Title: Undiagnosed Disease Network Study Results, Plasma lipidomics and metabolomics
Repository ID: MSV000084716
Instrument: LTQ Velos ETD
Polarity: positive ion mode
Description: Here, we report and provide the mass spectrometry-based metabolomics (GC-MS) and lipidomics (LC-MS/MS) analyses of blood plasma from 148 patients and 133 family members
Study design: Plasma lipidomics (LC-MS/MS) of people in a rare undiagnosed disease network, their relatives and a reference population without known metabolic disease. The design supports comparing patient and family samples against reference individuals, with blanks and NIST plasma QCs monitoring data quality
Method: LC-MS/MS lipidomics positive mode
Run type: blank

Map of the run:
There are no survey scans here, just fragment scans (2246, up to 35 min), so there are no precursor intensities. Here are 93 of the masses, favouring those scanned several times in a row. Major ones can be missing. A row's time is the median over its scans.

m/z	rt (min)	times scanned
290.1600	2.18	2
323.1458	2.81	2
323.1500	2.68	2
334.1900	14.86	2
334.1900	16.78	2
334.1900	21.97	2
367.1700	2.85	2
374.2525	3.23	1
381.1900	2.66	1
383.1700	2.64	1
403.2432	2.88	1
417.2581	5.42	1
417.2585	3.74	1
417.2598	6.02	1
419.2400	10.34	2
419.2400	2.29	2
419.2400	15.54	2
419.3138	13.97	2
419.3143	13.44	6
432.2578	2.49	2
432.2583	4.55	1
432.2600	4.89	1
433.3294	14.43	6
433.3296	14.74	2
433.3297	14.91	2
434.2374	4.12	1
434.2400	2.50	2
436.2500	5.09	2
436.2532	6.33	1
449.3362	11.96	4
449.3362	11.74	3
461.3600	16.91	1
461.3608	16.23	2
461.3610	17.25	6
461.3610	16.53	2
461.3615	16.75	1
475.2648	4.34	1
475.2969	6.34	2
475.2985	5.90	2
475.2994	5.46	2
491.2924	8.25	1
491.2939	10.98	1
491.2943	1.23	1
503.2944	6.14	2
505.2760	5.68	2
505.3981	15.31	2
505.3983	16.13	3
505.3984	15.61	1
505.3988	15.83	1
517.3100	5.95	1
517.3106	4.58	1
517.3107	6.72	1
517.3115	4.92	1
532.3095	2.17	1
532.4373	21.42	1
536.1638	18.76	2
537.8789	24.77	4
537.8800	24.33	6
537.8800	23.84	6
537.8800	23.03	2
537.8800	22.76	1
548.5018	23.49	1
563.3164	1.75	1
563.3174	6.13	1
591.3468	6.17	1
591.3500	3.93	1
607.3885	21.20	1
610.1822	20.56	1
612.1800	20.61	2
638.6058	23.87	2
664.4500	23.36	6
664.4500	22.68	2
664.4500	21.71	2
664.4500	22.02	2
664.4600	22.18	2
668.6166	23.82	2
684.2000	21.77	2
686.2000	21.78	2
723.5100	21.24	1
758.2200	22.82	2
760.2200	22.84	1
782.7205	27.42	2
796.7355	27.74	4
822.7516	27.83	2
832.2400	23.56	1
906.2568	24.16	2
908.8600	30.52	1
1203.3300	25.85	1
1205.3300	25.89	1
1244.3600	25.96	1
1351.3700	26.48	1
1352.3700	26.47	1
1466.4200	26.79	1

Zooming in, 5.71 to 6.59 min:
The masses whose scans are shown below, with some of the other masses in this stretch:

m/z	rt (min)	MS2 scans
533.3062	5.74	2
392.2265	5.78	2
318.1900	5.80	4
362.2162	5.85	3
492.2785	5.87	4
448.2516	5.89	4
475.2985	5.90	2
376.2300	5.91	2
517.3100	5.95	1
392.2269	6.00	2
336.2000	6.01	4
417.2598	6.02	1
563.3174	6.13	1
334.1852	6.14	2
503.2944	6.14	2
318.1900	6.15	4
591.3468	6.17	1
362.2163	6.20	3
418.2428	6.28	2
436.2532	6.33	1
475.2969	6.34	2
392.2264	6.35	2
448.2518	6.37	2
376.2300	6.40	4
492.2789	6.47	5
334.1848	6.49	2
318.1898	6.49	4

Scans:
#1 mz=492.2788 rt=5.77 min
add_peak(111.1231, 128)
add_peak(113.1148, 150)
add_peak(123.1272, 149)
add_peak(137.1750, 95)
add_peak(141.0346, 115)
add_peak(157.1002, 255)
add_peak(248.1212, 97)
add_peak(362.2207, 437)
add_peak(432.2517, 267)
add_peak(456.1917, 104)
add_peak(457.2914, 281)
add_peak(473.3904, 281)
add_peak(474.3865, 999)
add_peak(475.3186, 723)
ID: Composition C23H42NO10+; not identified further. A better scan would help confirm this.

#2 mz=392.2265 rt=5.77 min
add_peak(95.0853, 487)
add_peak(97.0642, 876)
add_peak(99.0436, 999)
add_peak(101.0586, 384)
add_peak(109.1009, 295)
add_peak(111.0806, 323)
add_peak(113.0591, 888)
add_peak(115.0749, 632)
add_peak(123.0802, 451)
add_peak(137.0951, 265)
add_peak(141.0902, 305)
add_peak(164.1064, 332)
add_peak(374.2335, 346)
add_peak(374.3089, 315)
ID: Best ion formula, uncertain: C18H34NO8+.
Annotated peaks:
- 95.0853 C7H11+
- 97.0642 C6H9O+
- 99.0436 C5H7O2+
- 101.0586 C5H9O2+
- 109.1009 C8H13+
- 111.0806 C7H11O+
- 113.0591 C6H9O2+
- 115.0749 C6H11O2+
- 123.0802 C8H11O+
- 137.0951 C9H13O+
- 141.0902 C8H13O2+
- 164.1064 C10H14NO+

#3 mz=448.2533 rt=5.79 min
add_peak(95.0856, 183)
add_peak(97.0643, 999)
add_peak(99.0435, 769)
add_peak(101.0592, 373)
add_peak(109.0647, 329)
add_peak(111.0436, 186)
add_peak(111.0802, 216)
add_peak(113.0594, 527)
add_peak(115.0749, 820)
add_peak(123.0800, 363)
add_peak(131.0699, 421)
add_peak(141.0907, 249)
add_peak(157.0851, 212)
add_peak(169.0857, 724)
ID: Best ion formula, uncertain: C21H38NO9+.
Annotated peaks:
- 95.0856 C7H11+
- 97.0643 C6H9O+
- 99.0435 C5H7O2+
- 101.0592 C5H9O2+
- 109.0647 C7H9O+
- 111.0436 C6H7O2+
- 111.0802 C7H11O+
- 113.0594 C6H9O2+
- 115.0749 C6H11O2+
- 123.0800 C8H11O+
- 131.0699 C6H11O3+
- 141.0907 C8H13O2+
- 157.0851 C8H13O3+
- 169.0857 C9H13O3+

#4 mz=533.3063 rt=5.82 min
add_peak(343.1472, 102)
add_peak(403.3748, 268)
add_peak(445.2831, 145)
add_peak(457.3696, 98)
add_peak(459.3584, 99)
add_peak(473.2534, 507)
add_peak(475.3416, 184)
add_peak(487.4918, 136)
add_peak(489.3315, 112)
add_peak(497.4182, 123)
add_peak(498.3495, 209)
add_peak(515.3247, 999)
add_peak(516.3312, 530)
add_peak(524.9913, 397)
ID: Best ion formula, uncertain: C25H45N2O10+. Another ion of the same compound would help confirm this.

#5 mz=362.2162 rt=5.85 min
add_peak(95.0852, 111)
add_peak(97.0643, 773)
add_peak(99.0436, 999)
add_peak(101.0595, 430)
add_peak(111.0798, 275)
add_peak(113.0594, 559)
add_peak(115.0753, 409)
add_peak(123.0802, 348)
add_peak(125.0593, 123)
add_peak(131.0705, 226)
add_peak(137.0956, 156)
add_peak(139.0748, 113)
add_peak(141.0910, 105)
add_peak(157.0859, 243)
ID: Likely formula C17H28O7 ([M+NH4]+, ion C17H32NO7+).
Annotated peaks:
- 95.0852 C7H11+
- 97.0643 C6H9O+
- 99.0436 C5H7O2+
- 101.0595 C5H9O2+
- 111.0798 C7H11O+
- 113.0594 C6H9O2+
- 115.0753 C6H11O2+
- 123.0802 C8H11O+
- 125.0593 C7H9O2+
- 131.0705 C6H11O3+
- 137.0956 C9H13O+
- 139.0748 C8H11O2+
- 141.0910 C8H13O2+
- 157.0859 C8H13O3+

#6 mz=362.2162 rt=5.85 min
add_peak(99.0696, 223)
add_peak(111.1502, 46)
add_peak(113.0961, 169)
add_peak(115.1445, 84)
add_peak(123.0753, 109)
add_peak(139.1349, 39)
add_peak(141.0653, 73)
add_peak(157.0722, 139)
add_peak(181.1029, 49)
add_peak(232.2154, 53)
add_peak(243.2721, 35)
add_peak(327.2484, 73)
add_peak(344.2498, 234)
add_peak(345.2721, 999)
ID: Composition C17H32NO7+; not identified further. A better scan would help confirm this.

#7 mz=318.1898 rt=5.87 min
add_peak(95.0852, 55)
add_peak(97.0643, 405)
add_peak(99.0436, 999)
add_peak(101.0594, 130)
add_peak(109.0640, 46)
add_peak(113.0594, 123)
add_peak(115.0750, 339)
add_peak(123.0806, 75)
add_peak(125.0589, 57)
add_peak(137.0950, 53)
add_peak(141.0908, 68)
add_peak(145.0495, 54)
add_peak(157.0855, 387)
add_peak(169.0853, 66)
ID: Likely formula C15H24O6 ([M+NH4]+, ion C15H28NO6+).
Annotated peaks:
- 95.0852 C7H11+
- 97.0643 C6H9O+
- 99.0436 C5H7O2+
- 101.0594 C5H9O2+
- 109.0640 C7H9O+
- 113.0594 C6H9O2+
- 115.0750 C6H11O2+
- 123.0806 C8H11O+ (loss of C7H17NO5)
- 125.0589 C7H9O2+ (loss of C8H19NO4)
- 137.0950 C9H13O+ (loss of C6H15NO5)
- 141.0908 C8H13O2+ (loss of C7H15NO4)
- 145.0495 C6H9O4+ (loss of C9H19NO2)
- 157.0855 C8H13O3+ (loss of C7H15NO3)
- 169.0853 C9H13O3+ (loss of C6H15NO3)
Possible structures for C15H24O6 [M+NH4]+ (probability):
- 11% CC=COC1C(C2COC(C)(C)O2)OC2OC(C)(C)OC21
- 89% something else

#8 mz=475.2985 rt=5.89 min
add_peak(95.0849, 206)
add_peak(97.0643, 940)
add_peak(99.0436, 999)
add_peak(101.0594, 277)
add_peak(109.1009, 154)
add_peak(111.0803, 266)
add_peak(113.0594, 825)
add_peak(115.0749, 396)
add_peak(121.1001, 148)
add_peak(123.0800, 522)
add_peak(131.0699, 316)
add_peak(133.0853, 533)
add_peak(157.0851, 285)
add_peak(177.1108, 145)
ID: Low-mass fragments fit 109.1009 C8H13+. Candidate ion formulas, none certain: C28H44O4P+, score 0.33. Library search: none.

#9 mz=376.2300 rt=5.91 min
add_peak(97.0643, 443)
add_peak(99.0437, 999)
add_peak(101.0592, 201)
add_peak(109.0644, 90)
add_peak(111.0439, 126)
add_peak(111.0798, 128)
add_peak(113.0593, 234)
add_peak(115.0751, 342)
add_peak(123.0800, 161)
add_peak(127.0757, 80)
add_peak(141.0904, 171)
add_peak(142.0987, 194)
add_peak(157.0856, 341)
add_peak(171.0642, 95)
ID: Best ion formula, uncertain: C18H34NO7+. A better scan would help confirm this.
Annotated peaks:
- 97.0643 C6H9O+
- 99.0437 C5H7O2+
- 101.0592 C5H9O2+
- 109.0644 C7H9O+
- 111.0439 C6H7O2+
- 111.0798 C7H11O+
- 113.0593 C6H9O2+
- 115.0751 C6H11O2+
- 123.0800 C8H11O+
- 127.0757 C7H11O2+
- 141.0904 C8H13O2+
- 157.0856 C8H13O3+
- 171.0642 C8H11O4+

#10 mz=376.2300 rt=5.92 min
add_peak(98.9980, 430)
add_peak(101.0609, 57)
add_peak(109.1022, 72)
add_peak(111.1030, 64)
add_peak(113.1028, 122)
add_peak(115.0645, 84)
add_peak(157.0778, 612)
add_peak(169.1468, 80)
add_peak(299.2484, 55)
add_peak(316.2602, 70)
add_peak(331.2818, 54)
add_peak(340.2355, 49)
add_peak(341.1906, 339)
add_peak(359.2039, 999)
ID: Best ion formula, uncertain: C22H34NO2S+.

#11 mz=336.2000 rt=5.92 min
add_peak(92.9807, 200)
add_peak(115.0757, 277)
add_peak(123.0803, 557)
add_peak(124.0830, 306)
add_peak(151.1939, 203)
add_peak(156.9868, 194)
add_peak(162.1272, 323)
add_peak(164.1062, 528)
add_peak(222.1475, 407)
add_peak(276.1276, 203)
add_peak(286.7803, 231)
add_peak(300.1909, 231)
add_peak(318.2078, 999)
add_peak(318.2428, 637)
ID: Best ion formula, uncertain: C15H30NO7+. Another ion of the same compound would help confirm this.

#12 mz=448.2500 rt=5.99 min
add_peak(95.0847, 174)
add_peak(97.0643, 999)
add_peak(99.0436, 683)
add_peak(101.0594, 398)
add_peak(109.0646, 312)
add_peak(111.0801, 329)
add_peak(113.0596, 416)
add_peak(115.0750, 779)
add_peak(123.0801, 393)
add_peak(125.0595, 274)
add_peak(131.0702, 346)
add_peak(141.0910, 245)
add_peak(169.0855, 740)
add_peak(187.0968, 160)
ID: Best ion formula, uncertain: C21H38NO9+.
Annotated peaks:
- 95.0847 C7H11+
- 97.0643 C6H9O+
- 99.0436 C5H7O2+
- 101.0594 C5H9O2+
- 109.0646 C7H9O+
- 111.0801 C7H11O+
- 113.0596 C6H9O2+
- 115.0750 C6H11O2+
- 123.0801 C8H11O+
- 125.0595 C7H9O2+
- 131.0702 C6H11O3+
- 141.0910 C8H13O2+
- 169.0855 C9H13O3+
- 187.0968 C9H15O4+

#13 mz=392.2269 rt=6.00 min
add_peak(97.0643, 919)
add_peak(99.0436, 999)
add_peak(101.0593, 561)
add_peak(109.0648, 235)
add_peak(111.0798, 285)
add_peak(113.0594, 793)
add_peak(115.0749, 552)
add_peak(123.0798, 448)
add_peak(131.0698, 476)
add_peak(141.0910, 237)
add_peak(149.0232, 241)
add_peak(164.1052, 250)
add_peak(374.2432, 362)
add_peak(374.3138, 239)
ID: Best ion formula, uncertain: C18H34NO8+.
Annotated peaks:
- 97.0643 C6H9O+
- 99.0436 C5H7O2+
- 101.0593 C5H9O2+
- 109.0648 C7H9O+
- 111.0798 C7H11O+
- 113.0594 C6H9O2+
- 115.0749 C6H11O2+
- 123.0798 C8H11O+
- 131.0698 C6H11O3+
- 141.0910 C8H13O2+
- 149.0232 C8H5O3+

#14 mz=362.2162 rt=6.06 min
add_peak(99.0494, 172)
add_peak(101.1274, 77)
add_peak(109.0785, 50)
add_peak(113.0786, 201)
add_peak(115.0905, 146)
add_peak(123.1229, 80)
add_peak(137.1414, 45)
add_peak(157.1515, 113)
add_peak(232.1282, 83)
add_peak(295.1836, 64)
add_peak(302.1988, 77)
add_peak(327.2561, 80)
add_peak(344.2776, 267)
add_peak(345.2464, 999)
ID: Composition C17H32NO7+; not identified further. A better scan would help confirm this. Much of the strong signal is not assigned to this ion.

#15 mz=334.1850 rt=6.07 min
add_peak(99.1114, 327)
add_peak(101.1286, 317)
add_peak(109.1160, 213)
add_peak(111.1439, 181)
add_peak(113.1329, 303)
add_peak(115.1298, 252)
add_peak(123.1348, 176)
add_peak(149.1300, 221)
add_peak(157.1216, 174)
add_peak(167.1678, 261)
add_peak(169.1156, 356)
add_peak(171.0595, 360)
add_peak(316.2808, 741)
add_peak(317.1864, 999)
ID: Composition C15H28NO7+; not identified further. A better scan would help confirm this.

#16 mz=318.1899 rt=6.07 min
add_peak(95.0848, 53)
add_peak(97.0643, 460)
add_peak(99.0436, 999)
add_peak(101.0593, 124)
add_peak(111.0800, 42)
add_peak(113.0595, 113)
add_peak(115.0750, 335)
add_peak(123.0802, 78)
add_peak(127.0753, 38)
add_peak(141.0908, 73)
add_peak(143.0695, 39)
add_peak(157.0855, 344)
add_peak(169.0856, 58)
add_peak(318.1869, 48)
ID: Likely formula C15H24O6 ([M+NH4]+, ion C15H28NO6+).
Annotated peaks:
- 95.0848 C7H11+
- 97.0643 C6H9O+
- 99.0436 C5H7O2+
- 101.0593 C5H9O2+
- 111.0800 C7H11O+
- 113.0595 C6H9O2+
- 115.0750 C6H11O2+
- 123.0802 C8H11O+ (loss of C7H17NO5)
- 141.0908 C8H13O2+ (loss of C7H15NO4)
- 157.0855 C8H13O3+ (loss of C7H15NO3)
- 169.0856 C9H13O3+ (loss of C6H15NO3)
Possible structures for C15H24O6 [M+NH4]+ (probability):
- 11% CC=COC1C(C2COC(C)(C)O2)OC2OC(C)(C)OC21
- 89% something else

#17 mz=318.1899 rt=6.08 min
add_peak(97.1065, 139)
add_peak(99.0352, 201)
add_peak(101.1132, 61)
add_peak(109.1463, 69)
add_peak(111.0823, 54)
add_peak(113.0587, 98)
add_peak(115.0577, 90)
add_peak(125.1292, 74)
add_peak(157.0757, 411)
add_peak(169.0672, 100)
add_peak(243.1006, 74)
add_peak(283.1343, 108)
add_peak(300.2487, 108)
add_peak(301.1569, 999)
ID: Composition C15H28NO6+; not identified further. A better scan would help confirm this. Much of the strong signal is not assigned to this ion.

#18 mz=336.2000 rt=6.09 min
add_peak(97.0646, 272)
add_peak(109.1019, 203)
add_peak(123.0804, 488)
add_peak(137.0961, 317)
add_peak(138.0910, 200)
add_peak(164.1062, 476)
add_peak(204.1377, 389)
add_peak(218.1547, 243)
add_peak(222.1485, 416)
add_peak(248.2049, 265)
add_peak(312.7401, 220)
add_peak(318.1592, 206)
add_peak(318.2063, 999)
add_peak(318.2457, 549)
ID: Best ion formula, uncertain: C15H30NO7+. Another ion of the same compound would help confirm this.
Annotated peaks:
- 97.0646 C6H9O+
- 109.1019 C8H13+
- 123.0804 C8H11O+
- 137.0961 C9H13O+
- 138.0910 C8H12NO+
- 164.1062 C10H14NO+
- 204.1377 C13H18NO+
- 218.1547 C14H20NO+
- 222.1485 C13H20NO2+

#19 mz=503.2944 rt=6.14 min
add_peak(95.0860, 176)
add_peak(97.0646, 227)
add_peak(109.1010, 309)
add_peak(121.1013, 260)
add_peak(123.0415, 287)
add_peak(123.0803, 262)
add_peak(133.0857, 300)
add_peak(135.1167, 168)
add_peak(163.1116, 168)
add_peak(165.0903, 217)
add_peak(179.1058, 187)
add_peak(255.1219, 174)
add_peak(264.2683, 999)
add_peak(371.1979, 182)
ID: Low-mass fragments fit 135.1167 C10H15+, 121.1013 C9H13+, 109.1010 C8H13+, 95.0860 C7H11+. No formula scored well. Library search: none.

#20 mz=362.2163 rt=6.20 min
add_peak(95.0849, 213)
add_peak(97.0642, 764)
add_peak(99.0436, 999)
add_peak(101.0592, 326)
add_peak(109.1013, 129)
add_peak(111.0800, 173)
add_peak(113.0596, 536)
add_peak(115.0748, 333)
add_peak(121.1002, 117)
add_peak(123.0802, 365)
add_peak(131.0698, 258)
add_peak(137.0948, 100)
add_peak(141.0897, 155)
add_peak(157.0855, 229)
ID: Likely formula C17H28O7 ([M+NH4]+, ion C17H32NO7+).
Annotated peaks:
- 95.0849 C7H11+
- 97.0642 C6H9O+
- 99.0436 C5H7O2+
- 101.0592 C5H9O2+
- 109.1013 C8H13+
- 111.0800 C7H11O+
- 113.0596 C6H9O2+
- 115.0748 C6H11O2+
- 121.1002 C9H13+
- 123.0802 C8H11O+
- 131.0698 C6H11O3+
- 157.0855 C8H13O3+

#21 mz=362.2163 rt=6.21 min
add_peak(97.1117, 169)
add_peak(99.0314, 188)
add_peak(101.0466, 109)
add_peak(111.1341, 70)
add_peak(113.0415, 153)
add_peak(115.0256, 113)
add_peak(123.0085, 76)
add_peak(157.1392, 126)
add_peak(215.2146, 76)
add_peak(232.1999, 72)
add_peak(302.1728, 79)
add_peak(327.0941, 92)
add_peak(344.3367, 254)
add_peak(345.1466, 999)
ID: Composition C17H32NO7+; not identified further. A better scan would help confirm this.

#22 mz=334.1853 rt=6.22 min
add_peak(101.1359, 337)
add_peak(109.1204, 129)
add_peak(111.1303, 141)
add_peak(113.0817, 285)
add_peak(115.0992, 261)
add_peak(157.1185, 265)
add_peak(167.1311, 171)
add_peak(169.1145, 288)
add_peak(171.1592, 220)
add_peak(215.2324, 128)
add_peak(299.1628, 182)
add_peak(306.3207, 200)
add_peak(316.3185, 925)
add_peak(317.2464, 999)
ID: Best ion formula, uncertain: C15H28NO7+. A better scan would help confirm this.

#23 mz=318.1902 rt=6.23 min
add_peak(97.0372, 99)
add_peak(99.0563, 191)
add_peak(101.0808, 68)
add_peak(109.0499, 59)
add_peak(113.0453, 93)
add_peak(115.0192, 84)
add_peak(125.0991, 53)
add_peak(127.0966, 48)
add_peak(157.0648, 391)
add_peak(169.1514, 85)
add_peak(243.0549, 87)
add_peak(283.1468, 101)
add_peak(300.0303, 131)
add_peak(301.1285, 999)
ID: Composition C15H28NO6+; not identified further. A better scan would help confirm this. Much of the strong signal is not assigned to this ion.

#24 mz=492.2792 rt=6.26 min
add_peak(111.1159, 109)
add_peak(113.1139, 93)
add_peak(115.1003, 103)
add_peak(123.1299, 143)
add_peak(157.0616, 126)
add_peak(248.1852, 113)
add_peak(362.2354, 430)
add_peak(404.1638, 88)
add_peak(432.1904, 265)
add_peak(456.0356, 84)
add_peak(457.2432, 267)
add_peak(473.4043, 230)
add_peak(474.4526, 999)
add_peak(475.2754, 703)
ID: Composition C23H42NO10+; not identified further. A better scan would help confirm this.

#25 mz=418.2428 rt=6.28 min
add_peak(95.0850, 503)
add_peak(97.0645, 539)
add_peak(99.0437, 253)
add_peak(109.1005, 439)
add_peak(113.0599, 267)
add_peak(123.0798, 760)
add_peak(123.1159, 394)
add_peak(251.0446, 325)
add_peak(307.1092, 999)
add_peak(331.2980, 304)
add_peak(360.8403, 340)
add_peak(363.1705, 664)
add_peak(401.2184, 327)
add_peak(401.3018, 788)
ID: Losses from the precursor: NH3 to 401.2184. Low-mass fragments fit 95.0850 C7H11+. No formula scored well. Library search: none.

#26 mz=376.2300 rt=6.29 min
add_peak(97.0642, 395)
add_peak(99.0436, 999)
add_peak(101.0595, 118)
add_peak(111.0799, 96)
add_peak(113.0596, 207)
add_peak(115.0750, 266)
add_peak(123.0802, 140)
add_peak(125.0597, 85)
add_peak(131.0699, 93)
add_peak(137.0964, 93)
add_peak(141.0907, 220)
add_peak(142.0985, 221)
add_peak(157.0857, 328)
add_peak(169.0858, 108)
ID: Candidate ion formulas, none certain: C16H35NNaO7+, score 0.73; C18H34NO7+, score 0.26. Top candidate: [M+Na]+ of C16H35NO7. If C16H35NNaO7+: assigned product ions: 169.0858 C9H13O3+, 157.0857 C8H13O3+, 141.0907 C8H13O2+, 137.0964 C9H13O+, 131.0699 C6H11O3+, 125.0597 C7H9O2+, 123.0802 C8H11O+, 115.0750 C6H11O2+, 113.0596 C6H9O2+, 111.0799 C7H11O+, 101.0595 C5H9O2+, 99.0436 C5H7O2+, 97.0642 C6H9O+. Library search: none.

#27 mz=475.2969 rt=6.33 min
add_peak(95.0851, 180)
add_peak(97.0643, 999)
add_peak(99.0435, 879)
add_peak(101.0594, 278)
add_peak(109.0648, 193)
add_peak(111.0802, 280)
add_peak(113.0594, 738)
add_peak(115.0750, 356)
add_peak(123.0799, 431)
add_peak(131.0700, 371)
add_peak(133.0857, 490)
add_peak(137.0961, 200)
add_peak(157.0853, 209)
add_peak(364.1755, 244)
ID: Candidate ion formulas, none certain: C28H44O4P+, score 0.51. Top candidate: [M+H]+ of C28H43O4P. If C28H44O4P+: fragments: 137.0961 C9H13O+, 123.0799 C8H11O+, 111.0802 C7H11O+, 109.0648 C7H9O+, 97.0643 C6H9O+, 95.0851 C7H11+. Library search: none.

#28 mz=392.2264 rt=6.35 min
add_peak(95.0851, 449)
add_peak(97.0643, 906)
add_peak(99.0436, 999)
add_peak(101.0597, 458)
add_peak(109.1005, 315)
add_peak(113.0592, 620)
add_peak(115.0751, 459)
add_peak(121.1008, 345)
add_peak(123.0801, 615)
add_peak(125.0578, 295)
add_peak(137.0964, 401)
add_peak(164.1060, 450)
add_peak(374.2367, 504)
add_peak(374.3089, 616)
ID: Best ion formula, uncertain: C18H34NO8+. A better scan would help confirm this.
Annotated peaks:
- 95.0851 C7H11+
- 97.0643 C6H9O+
- 99.0436 C5H7O2+
- 101.0597 C5H9O2+
- 109.1005 C8H13+
- 113.0592 C6H9O2+
- 115.0751 C6H11O2+
- 121.1008 C9H13+
- 123.0801 C8H11O+
- 137.0964 C9H13O+
- 164.1060 C10H14NO+

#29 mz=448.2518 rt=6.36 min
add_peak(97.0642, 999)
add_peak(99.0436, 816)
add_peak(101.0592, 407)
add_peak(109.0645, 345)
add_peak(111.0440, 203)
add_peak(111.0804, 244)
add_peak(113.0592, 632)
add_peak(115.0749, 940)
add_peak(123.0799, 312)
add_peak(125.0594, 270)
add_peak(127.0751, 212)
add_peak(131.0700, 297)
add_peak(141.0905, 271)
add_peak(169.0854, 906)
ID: Best ion formula, uncertain: C21H38NO9+.
Annotated peaks:
- 97.0642 C6H9O+
- 99.0436 C5H7O2+
- 101.0592 C5H9O2+
- 109.0645 C7H9O+
- 111.0440 C6H7O2+
- 111.0804 C7H11O+
- 113.0592 C6H9O2+
- 115.0749 C6H11O2+
- 123.0799 C8H11O+
- 125.0594 C7H9O2+
- 127.0751 C7H11O2+
- 131.0700 C6H11O3+
- 141.0905 C8H13O2+
- 169.0854 C9H13O3+

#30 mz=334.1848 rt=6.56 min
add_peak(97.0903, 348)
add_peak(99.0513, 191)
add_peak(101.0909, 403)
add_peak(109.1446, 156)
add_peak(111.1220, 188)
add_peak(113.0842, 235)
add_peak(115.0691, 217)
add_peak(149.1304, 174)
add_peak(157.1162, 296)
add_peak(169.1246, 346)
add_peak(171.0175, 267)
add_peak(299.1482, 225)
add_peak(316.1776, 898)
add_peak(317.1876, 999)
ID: Best ion formula, uncertain: C15H28NO7+. A better scan would help confirm this.

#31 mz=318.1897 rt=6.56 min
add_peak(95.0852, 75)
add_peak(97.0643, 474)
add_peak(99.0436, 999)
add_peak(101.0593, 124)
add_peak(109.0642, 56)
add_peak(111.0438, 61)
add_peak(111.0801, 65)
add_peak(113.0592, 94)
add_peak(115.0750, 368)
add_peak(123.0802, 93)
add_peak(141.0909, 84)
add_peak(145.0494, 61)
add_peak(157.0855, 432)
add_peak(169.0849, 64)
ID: Likely formula C15H24O6 ([M+NH4]+, ion C15H28NO6+).
Annotated peaks:
- 95.0852 C7H11+
- 97.0643 C6H9O+
- 99.0436 C5H7O2+
- 101.0593 C5H9O2+
- 109.0642 C7H9O+
- 111.0438 C6H7O2+
- 111.0801 C7H11O+
- 113.0592 C6H9O2+
- 115.0750 C6H11O2+
- 123.0802 C8H11O+ (loss of C7H17NO5)
- 141.0909 C8H13O2+ (loss of C7H15NO4)
- 145.0494 C6H9O4+ (loss of C9H19NO2)
- 157.0855 C8H13O3+ (loss of C7H15NO3)
- 169.0849 C9H13O3+ (loss of C6H15NO3)
Possible structures for C15H24O6 [M+NH4]+ (probability):
- 11% CC=COC1C(C2COC(C)(C)O2)OC2OC(C)(C)OC21
- 89% something else

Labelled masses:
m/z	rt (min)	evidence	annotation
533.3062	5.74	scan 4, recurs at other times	tentatively C25H45N2O10+ (perhaps background, or a peak's tail)
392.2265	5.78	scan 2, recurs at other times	tentatively C18H34NO8+ (perhaps background, or a peak's tail)
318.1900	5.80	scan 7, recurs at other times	probably C15H24O6 [M+NH4]+ (perhaps background, or a peak's tail)
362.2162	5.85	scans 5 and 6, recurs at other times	probably C17H28O7 [M+NH4]+ (perhaps background, or a peak's tail)
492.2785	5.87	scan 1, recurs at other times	probably C23H42NO10+ (perhaps background, or a peak's tail)
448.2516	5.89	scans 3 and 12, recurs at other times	tentatively C21H38NO9+ (perhaps background, or a peak's tail)
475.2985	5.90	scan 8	unknown
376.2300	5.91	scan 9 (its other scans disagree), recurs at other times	tentatively C18H34NO7+ (perhaps background, or a peak's tail)
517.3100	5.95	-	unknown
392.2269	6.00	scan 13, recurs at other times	tentatively C18H34NO8+ (perhaps background, or a peak's tail)
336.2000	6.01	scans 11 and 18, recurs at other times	tentatively C15H30NO7+ (perhaps background, or a peak's tail)
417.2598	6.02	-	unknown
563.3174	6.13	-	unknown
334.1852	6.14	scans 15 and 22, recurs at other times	probably C15H28NO7+ (perhaps background, or a peak's tail)
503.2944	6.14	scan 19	unknown
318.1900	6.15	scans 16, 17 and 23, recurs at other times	probably C15H24O6 [M+NH4]+ (perhaps background, or a peak's tail)
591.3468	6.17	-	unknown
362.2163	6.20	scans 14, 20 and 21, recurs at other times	probably C17H28O7 [M+NH4]+ (perhaps background, or a peak's tail)
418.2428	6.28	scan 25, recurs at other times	unknown (perhaps background, or a peak's tail)
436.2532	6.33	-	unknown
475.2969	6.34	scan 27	unknown
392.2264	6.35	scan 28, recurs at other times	tentatively C18H34NO8+ (perhaps background, or a peak's tail)
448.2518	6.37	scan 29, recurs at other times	tentatively C21H38NO9+ (perhaps background, or a peak's tail)
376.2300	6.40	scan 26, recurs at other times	unknown (perhaps background, or a peak's tail)
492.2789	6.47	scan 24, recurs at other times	probably C23H42NO10+ (perhaps background, or a peak's tail)
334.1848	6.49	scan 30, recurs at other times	tentatively C15H28NO7+ (perhaps background, or a peak's tail)
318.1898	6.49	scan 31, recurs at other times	probably C15H24O6 [M+NH4]+ (perhaps background, or a peak's tail)